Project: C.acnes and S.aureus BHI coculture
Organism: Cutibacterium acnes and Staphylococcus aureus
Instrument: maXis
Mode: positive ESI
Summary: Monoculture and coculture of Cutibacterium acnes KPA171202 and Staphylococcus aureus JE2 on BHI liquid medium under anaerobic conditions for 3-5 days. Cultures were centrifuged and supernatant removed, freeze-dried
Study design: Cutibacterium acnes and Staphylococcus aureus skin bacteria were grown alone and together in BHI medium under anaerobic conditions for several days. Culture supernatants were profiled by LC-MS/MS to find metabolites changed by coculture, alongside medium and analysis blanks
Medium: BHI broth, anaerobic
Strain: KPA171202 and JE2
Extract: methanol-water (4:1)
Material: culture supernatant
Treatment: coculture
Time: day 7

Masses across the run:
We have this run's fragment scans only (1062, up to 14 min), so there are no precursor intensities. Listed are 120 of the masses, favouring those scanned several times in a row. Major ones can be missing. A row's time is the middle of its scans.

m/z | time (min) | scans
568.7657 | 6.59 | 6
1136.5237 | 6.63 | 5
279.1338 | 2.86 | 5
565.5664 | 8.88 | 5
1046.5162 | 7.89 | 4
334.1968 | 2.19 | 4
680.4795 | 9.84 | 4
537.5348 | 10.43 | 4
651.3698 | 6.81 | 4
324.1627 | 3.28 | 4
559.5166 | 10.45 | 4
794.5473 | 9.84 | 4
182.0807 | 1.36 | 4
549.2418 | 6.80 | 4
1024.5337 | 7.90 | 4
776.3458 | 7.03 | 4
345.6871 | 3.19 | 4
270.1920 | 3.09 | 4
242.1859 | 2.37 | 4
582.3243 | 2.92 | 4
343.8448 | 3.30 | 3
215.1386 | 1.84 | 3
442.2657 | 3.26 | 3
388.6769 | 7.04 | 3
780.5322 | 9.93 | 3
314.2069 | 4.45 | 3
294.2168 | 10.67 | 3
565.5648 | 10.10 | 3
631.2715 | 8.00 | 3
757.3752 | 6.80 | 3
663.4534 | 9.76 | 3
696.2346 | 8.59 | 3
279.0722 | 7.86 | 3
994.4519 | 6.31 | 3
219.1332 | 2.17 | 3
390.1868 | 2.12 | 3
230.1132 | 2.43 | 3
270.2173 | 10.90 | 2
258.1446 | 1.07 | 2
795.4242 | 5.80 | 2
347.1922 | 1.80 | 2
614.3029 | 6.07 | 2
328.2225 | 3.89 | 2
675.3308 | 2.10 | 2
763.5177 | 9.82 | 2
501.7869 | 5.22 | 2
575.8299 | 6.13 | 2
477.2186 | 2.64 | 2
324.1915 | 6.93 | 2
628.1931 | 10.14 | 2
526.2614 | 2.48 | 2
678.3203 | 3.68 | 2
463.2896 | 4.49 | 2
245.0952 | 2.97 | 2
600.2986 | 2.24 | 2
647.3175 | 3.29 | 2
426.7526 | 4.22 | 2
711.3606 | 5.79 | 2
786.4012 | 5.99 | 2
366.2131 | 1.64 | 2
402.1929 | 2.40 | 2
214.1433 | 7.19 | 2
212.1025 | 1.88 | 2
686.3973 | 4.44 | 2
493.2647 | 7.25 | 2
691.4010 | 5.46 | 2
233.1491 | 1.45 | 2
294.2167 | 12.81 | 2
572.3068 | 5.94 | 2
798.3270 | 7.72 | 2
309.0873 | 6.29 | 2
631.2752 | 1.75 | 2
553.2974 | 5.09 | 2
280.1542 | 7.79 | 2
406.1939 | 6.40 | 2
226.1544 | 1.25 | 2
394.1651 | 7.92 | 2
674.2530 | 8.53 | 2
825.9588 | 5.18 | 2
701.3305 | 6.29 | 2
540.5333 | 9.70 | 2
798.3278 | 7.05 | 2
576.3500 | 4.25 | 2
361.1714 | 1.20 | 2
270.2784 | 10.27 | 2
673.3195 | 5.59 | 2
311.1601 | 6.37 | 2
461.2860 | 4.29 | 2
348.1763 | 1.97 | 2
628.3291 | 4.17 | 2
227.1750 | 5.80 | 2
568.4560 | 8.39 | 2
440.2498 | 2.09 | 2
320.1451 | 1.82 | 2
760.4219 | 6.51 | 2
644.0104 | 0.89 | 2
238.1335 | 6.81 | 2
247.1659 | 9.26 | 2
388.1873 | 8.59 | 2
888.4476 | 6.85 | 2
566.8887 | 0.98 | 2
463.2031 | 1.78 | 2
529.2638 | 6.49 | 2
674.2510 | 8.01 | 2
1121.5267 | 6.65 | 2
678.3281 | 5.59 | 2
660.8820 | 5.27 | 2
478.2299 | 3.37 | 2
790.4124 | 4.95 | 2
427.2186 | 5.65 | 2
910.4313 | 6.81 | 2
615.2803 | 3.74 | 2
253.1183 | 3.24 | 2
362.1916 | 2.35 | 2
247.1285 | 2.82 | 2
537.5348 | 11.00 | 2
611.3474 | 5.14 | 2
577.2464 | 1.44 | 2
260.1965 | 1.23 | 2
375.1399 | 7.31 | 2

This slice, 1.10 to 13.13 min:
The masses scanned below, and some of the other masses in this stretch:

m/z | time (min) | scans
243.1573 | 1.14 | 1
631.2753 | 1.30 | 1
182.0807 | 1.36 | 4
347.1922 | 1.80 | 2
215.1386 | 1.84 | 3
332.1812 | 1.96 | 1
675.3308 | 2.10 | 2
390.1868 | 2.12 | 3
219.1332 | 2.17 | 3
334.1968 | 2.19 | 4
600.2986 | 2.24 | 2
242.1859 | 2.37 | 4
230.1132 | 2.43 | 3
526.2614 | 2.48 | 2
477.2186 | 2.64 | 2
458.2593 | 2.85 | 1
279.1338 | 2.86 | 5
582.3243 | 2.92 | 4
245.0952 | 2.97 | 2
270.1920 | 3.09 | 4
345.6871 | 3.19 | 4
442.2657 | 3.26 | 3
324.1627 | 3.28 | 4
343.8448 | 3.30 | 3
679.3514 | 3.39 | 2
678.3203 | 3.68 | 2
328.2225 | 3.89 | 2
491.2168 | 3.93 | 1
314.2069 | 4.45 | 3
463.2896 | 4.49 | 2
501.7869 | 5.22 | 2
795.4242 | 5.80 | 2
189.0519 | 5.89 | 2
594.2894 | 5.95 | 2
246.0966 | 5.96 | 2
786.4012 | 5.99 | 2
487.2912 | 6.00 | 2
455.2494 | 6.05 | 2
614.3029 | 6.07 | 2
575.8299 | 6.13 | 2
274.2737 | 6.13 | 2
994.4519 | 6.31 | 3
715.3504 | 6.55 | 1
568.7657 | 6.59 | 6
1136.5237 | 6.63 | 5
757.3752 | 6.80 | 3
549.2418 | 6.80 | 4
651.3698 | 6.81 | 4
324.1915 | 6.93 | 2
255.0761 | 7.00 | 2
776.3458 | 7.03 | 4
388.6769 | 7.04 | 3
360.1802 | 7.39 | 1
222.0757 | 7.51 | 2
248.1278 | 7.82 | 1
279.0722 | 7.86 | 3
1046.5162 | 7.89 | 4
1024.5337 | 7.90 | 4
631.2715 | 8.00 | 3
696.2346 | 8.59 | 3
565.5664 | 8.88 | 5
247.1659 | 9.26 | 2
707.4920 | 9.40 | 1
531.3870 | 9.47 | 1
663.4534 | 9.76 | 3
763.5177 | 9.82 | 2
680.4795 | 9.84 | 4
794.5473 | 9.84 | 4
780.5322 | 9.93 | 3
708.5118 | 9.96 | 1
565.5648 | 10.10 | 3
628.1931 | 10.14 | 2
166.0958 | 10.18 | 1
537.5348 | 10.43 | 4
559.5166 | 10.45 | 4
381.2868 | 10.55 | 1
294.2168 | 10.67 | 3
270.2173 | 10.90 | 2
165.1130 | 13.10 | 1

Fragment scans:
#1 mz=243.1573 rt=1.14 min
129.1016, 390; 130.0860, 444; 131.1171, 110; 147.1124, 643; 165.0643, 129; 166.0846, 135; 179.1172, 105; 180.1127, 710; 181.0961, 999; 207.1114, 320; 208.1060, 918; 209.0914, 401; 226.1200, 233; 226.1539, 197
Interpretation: Formula: undetermined. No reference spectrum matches.

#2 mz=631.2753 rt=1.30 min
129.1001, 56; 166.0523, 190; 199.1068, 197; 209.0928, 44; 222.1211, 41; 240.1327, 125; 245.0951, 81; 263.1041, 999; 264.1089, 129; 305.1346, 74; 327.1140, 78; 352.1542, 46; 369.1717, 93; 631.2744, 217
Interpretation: C26H43N6O10S+; most likely C26H42N6O10S as [M+H]+. No structure assigned. Confidence 0.87.
Chance of each structure for C26H42N6O10S [M+H]+: 0.23 CS(=O)CCC(NC(=O)C1CCCN1C(=O)C(CCC(=O)O)NC(=O)C(CCCCN)NC(=O)C1CCC(=O)N1)C(=O)O (in silico); 0.77 other
Annotated peaks: 240.1327: C11H18N3O3+; 199.1068: C9H15N2O3+; 166.0523: C5H12NO3S+

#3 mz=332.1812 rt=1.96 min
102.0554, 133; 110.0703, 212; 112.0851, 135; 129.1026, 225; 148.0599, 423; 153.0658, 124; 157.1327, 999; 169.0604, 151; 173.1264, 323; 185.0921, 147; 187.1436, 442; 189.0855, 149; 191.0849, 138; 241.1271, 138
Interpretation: Ion formula probably C14H26N3O6+. Confidence 0.81.
Annotated peaks: 189.0855: C7H13N2O4+; 187.1436: C9H19N2O2+; 185.0921: C8H13N2O3+; 169.0604: C7H9N2O3+; 157.1327: C8H17N2O+; 153.0658: C7H9N2O2+; 148.0599: C5H10NO4+; 129.1026: C6H13N2O+; 110.0703: C5H8N3+; 102.0554: C4H8NO2+

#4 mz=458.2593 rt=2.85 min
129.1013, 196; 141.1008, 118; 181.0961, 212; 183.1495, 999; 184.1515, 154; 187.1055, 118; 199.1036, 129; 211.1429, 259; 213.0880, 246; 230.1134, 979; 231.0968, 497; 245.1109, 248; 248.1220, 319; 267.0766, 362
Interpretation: C20H36N5O7+; most likely C20H35N5O7 as [M+H]+. No structure assigned. Confidence 0.96.
Annotated peaks: 248.1220: C9H18N3O5+; 245.1109: C8H15N5O4+•; 231.0968: C9H15N2O5+; 213.0880: C12H11N3O+•; 211.1429: C11H19N2O2+; 199.1036: C4H15N4O5+; 181.0961: C9H13N2O2+; 141.1008: C7H13N2O+; 129.1013: C6H13N2O+

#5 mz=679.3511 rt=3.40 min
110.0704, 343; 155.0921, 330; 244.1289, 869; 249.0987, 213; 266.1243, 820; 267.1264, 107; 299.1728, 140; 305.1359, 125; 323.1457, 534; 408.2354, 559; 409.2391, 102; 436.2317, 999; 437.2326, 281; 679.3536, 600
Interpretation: Low-mass fragments fit 155.0921 C6H11N4O+, 110.0704 C5H8N3+. Often a marker: 110.0704 (histidine immonium); isomers are possible. Formula: undetermined. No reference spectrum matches.

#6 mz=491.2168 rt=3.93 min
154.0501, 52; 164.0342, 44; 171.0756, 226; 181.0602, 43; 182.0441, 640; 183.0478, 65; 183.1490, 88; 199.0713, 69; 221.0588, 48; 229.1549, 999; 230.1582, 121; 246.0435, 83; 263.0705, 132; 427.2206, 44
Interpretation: C20H35N4O8S+; most likely C20H34N4O8S as [M+H]+. No structure assigned.

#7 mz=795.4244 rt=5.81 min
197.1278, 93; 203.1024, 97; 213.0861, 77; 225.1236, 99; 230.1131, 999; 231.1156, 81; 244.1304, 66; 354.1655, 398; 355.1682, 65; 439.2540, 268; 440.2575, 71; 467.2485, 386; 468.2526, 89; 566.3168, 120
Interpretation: C36H59N8O12+; most likely C36H58N8O12 as [M+H]+. No structure assigned. Confidence 0.79.
Chance of each structure for C36H58N8O12 [M+H]+: 0.08 CCC(C)C(NC(=O)C(CCC(=O)O)NC(=O)C(CC(C)C)NC(=O)C1CCC(=O)N1)C(=O)NC(C(=O)N1CCCC1C(=O)NC(CC(N)=O)C(=O)O)C(C)C (in silico); 0.03 CCC(C)C(NC(=O)C1CCC(=O)N1)C(=O)NC(CCC(=O)O)C(=O)NC(C(=O)NC(C(=O)N1CCCC1C(=O)NC(CC(N)=O)C(=O)O)C(C)C)C(C)CC (in silico); 0.89 other
Annotated peaks: 213.0861: C9H13N2O4+; 197.1278: C10H17N2O2+

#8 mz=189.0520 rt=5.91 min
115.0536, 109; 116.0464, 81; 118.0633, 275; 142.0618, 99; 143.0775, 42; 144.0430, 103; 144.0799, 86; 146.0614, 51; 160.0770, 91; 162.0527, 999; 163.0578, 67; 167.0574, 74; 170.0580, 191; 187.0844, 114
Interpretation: Formula: undetermined. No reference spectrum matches.

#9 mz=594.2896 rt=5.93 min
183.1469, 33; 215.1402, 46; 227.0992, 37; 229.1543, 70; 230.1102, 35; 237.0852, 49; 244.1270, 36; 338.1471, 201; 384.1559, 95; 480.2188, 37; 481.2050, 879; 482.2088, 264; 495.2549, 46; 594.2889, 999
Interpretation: Ion formula probably C29H41N5NaO7+. Confidence 0.75.
Annotated peaks: 594.2889: C29H41N5NaO7+ (precursor); 495.2549: C25H36N4NaO5+ loss of C4H5NO2; 480.2188: C23H31N5NaO5+; 384.1559: C23H23NNaO3+; 237.0852: C11H13N2O4+; 227.0992: C8H16N2NaO4+; 215.1402: C13H20NaO+

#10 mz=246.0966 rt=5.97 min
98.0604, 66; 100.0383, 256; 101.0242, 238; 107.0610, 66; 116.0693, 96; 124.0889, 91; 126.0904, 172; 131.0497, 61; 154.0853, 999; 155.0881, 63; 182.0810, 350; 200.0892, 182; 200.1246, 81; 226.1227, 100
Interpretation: Mass differences fit CH2O2 + H2O to 182.0810, C6H10O4 to 100.0383. Ranked ion formulas (unconfirmed): C10H16NO6+ 0.82. Top candidate: [M+H]+ of C10H15NO6. If C10H16NO6+: peaks explained: 182.0810 C9H12NO3+, 154.0853 C8H12NO2+, 126.0904 C7H12NO+, 116.0693 C5H10NO2+, 100.0383 C4H6NO2+, 98.0604 C5H8NO+. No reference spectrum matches.

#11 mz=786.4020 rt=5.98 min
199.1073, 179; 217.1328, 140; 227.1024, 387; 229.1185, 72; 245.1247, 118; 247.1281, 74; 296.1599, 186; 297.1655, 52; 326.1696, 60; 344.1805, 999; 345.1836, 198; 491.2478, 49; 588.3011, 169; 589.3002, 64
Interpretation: C38H56N7O11+; most likely C38H55N7O11 as [M+H]+. No structure assigned. Confidence 0.80.
Annotated peaks: 588.3011: C29H42N5O8+; 229.1185: C11H13N6+; 217.1328: C13H17N2O+; 199.1073: C9H15N2O3+

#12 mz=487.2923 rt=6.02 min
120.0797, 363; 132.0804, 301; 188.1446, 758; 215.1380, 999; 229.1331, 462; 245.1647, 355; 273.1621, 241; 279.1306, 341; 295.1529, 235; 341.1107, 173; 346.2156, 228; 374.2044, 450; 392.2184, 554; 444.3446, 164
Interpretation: Ion formula probably C26H39N4O5+. A better scan would help confirm this. Confidence 0.67.
Annotated peaks: 392.2184: C23H28N4O2+•; 374.2044: C20H28N3O4+; 346.2156: C24H28NO+; 245.1647: C15H21N2O+; 229.1331: C14H17N2O+; 215.1380: C10H19N2O3+; 132.0804: C9H10N+; 120.0797: C8H10N+

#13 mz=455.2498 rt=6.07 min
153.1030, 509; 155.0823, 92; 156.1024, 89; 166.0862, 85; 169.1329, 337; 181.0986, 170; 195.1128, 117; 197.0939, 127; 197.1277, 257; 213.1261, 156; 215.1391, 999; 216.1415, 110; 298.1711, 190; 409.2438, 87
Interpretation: Ion formula probably C21H35N4O7+.

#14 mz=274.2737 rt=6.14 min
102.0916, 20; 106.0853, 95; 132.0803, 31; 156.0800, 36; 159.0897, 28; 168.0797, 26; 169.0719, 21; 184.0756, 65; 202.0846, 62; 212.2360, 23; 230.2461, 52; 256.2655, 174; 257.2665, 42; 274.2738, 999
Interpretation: Low-mass fragments fit 106.0853 C4H12NO2+, 102.0916 C5H12NO+. Formula: undetermined. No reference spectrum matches.

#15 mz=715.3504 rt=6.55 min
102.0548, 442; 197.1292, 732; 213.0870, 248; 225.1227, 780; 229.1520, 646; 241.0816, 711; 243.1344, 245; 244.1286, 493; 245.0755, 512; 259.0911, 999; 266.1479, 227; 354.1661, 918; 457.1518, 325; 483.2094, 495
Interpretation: Level 4: C38H44F2N8O4 | [M+H]+.
Annotated peaks: 266.1479: C13H20N3O3+; 197.1292: C7H18FN2O3+; 102.0548: C4H8NO2+

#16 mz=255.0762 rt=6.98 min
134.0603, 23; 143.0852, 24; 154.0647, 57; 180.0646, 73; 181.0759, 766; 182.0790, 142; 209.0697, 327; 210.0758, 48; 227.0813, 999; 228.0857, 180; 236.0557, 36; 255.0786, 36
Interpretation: C14H11N2O3+; most likely C14H10N2O3 as [M+H]+. No structure assigned. Confidence 0.99.
Chance of each structure for C14H10N2O3 [M+H]+: 0.15 9H-Pyrido(3,4-b)indole-3-carboxylic acid, 1-acetyl-, CC(=O)c1nc(C(=O)O)cc2c1[nH]c1ccccc12; 0.10 O=C(O)c1cc2c([nH]c3ccccc32)c(C=CO)n1 (in silico); 0.75 other
Annotated peaks: 227.0813: C13H11N2O2+ loss of CO; 209.0697: C13H9N2O+ loss of CH2O2; 181.0759: C12H9N2+ loss of C2H2O3; 154.0647: C11H8N+

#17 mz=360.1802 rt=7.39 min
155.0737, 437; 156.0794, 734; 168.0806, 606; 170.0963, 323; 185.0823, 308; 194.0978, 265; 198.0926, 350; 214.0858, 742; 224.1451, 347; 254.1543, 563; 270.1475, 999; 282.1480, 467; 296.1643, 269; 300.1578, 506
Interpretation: C20H26NO5+; most likely C20H25NO5 as [M+H]+. No structure assigned. Confidence 0.91.
Annotated peaks: 300.1578: C18H22NO3+ loss of C2H4O2; 296.1643: C19H22NO2+ loss of CH2O2 + H2O; 282.1480: C18H20NO2+ loss of C2H6O3; 270.1475: C17H20NO2+ loss of C3H6O3; 214.0858: C13H12NO2+; 185.0823: C12H11NO+•; 170.0963: C12H12N+; 168.0806: C12H10N+; 156.0794: C11H10N+

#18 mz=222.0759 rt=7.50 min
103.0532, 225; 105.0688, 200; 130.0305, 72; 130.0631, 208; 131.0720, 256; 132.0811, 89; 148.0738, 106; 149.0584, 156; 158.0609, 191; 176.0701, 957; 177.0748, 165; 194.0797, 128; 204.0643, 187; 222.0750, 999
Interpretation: C11H12NO4+; most likely C11H11NO4 as [M+H]+. No structure assigned. Confidence 0.96.
Annotated peaks: 222.0750: C11H12NO4+ (precursor); 204.0643: C11H10NO3+ loss of H2O; 194.0797: C10H12NO3+ loss of CO; 176.0701: C10H10NO2+ loss of CH2O2; 149.0584: C9H9O2+ loss of C2H3NO2; 132.0811: C9H10N+ loss of C2H2O4; 131.0720: C9H9N+•; 105.0688: C8H9+; 103.0532: C8H7+

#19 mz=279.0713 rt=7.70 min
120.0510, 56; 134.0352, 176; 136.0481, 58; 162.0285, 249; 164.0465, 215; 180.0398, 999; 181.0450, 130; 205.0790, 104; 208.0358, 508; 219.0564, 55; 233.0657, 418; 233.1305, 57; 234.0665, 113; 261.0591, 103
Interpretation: C11H11N4O5+; most likely C11H10N4O5 as [M+H]+. No structure assigned. Confidence 0.70.
Chance of each structure for C11H10N4O5 [M+H]+: 0.15 CC(NC(=O)c1ccc2[nH]c(=O)c(=O)[nH]c2n1)C(=O)O (in silico); 0.85 other
Annotated peaks: 233.0657: C10H9N4O3+ loss of CH2O2; 180.0398: C7H6N3O3+ loss of C4H5NO2; 164.0465: C9H8O3+•; 162.0285: C7H4N3O2+

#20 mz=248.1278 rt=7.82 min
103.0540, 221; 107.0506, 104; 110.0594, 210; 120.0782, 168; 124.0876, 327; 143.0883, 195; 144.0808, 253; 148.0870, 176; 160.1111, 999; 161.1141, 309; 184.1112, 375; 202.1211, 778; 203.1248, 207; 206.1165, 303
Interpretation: C14H18NO3+; most likely C14H17NO3 as [M+H]+. No structure assigned. Confidence 0.97.
Chance of each structure for C14H17NO3 [M+H]+: 0.45 2-(4-oxopent-2-en-2-ylamino)-3-phenylpropanoic acid, CC(=O)C=C(C)NC(Cc1ccccc1)C(=O)O; 0.55 other
Annotated peaks: 206.1165: C12H16NO2+ loss of C2H2O; 202.1211: C13H16NO+ loss of CH2O2; 184.1112: C13H14N+ loss of CH2O2 + H2O; 160.1111: C11H14N+ loss of C3H4O3; 148.0870: C10H12O+•; 144.0808: C10H10N+; 110.0594: C6H8NO+; 103.0540: C8H7+

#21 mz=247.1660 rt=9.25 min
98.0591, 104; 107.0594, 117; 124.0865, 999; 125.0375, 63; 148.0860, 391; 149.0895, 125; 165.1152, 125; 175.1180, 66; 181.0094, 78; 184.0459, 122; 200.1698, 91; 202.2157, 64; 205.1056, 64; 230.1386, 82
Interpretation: Composition C12H19N6+; not identified further. Confidence 0.99.
Annotated peaks: 230.1386: C12H16N5+ loss of NH3; 148.0860: C8H10N3+ loss of C4H9N3; 124.0865: C6H10N3+; 107.0594: C6H7N2+

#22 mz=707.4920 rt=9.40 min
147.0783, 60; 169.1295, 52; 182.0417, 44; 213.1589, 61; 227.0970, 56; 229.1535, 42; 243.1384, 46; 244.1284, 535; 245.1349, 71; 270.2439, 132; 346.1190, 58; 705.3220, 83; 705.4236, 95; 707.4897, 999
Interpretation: Formula: undetermined. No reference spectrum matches.

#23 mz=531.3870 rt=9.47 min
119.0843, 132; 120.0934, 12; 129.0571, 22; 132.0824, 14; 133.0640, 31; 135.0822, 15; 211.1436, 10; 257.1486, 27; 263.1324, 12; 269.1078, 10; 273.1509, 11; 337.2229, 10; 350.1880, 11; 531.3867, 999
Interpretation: C27H56NaO8+; most likely C27H56O8 as [M+Na]+. No structure assigned. This ion alone may not settle the call. Confidence 0.76.
Annotated peaks: 531.3867: C27H56NaO8+ (precursor); 133.0640: C9H9O+; 119.0843: C9H11+

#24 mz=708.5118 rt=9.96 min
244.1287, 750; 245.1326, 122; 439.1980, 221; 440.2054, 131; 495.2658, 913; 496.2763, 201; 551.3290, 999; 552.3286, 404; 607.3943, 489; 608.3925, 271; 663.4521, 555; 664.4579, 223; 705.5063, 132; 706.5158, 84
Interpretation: Mass differences fit C2H7N to 663.4521. Formula: undetermined. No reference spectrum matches.

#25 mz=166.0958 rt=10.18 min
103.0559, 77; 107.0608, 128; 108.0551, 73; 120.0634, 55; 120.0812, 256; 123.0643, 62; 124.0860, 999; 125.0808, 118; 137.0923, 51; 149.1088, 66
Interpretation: Mass differences fit C2H2O to 124.0860. Low-mass fragments fit 124.0860 C6H10N3+, 108.0551 C5H6N3+. Formula: undetermined. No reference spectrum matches.

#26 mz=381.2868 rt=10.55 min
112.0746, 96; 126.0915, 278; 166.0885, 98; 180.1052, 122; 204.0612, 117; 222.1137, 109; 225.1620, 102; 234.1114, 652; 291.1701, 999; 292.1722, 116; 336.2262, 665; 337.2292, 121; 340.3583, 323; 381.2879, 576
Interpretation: Low-mass fragments fit 126.0915 C7H12NO+. Formula: undetermined. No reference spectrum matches.

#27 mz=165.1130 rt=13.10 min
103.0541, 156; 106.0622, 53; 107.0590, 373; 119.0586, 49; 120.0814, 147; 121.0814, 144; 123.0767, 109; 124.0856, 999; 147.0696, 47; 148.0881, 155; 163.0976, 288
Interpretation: Ion formula probably C8H13N4+. This ion alone may not settle the call. Confidence 0.61.
Annotated peaks: 124.0856: C6H10N3+ loss of C2H3N; 107.0590: C6H7N2+ loss of C2H6N2

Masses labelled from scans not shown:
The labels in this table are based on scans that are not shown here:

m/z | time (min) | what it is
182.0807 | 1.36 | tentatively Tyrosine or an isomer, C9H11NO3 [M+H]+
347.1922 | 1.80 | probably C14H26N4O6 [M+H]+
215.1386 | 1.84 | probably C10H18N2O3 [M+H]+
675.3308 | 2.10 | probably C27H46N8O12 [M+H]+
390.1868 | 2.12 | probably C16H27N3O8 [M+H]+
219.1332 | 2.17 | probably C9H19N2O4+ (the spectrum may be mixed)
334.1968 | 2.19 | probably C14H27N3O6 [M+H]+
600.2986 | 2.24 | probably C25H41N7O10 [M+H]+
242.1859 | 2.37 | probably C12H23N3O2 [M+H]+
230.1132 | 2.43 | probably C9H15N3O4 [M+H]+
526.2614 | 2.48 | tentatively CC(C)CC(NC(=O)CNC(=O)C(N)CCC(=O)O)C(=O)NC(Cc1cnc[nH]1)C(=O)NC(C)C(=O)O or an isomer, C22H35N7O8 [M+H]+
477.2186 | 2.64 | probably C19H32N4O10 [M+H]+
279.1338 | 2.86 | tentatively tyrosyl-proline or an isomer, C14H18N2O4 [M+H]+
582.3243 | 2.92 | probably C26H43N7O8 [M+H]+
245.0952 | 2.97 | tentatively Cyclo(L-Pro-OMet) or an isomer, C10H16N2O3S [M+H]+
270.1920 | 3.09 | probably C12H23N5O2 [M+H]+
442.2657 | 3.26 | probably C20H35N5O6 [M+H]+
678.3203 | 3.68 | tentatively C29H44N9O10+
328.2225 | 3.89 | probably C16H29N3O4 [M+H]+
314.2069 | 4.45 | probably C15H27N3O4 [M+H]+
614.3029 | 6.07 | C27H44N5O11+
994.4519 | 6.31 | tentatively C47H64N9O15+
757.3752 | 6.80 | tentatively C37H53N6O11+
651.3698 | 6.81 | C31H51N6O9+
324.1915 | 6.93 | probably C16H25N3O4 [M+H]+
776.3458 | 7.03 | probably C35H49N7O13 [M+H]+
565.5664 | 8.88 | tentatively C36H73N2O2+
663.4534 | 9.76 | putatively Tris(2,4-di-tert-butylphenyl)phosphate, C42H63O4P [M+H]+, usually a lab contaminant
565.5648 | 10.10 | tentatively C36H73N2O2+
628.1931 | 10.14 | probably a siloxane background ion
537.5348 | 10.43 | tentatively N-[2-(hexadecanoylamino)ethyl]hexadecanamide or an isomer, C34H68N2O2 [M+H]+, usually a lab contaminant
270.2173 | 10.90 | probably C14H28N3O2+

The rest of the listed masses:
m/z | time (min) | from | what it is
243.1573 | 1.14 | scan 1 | no label
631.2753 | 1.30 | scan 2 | probably C26H42N6O10S [M+H]+
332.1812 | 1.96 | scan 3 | tentatively C14H26N3O6+
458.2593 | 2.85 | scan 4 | probably C20H35N5O7 [M+H]+
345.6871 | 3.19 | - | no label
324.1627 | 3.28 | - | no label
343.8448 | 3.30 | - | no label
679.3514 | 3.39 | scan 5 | no label
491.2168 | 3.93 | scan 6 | probably C20H34N4O8S [M+H]+
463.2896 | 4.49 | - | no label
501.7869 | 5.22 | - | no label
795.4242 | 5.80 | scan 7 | probably C36H58N8O12 [M+H]+
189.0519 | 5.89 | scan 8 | no label
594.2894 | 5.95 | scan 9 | tentatively C29H41N5NaO7+
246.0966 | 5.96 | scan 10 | no label
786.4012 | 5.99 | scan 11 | probably C38H55N7O11 [M+H]+
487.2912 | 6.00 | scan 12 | tentatively C26H39N4O5+
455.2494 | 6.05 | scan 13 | tentatively C21H35N4O7+
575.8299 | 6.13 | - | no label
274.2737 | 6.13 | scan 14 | no label
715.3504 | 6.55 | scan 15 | probably C38H44F2N8O4 [M+H]+
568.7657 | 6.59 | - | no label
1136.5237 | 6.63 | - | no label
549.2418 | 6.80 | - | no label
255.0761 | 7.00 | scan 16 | probably C14H10N2O3 [M+H]+
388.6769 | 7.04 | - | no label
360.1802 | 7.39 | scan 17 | probably C20H25NO5 [M+H]+
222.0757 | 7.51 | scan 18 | probably C11H11NO4 [M+H]+
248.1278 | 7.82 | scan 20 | probably C14H17NO3 [M+H]+
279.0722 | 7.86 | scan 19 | probably C11H10N4O5 [M+H]+
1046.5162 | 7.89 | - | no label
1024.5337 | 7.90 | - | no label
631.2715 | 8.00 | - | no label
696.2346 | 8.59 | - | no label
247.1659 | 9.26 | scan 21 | C12H19N6+
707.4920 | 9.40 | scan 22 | no label
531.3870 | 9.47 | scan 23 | probably C27H56O8 [M+Na]+
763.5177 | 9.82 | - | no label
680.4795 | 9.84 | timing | probably [M+NH4]+ of the molecule that gives 663.4534 (putatively Tris(2,4-di-tert-butylphenyl)phosphate), usually a lab contaminant
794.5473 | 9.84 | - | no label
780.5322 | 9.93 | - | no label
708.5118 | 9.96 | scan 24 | no label
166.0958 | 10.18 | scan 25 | no label
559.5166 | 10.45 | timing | probably [M+Na]+ of the molecule that gives 537.5348 (tentatively N-[2-(hexadecanoylamino)ethyl]hexadecanamide or an isomer), usually a lab contaminant
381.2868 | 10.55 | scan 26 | no label
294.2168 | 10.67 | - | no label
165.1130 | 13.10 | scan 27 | tentatively C8H13N4+

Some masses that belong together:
- At 9.76 min, 2 masses probably come from one molecule, putatively Tris(2,4-di-tert-butylphenyl)phosphate (C42H63O4P), usually a lab contaminant: 663.4534 [M+H]+ and 680.4795 [M+NH4]+.
- At 10.43 min, 2 masses probably come from one molecule, tentatively N-[2-(hexadecanoylamino)ethyl]hexadecanamide or an isomer (C34H68N2O2), usually a lab contaminant: 537.5348 [M+H]+ and 559.5166 [M+Na]+.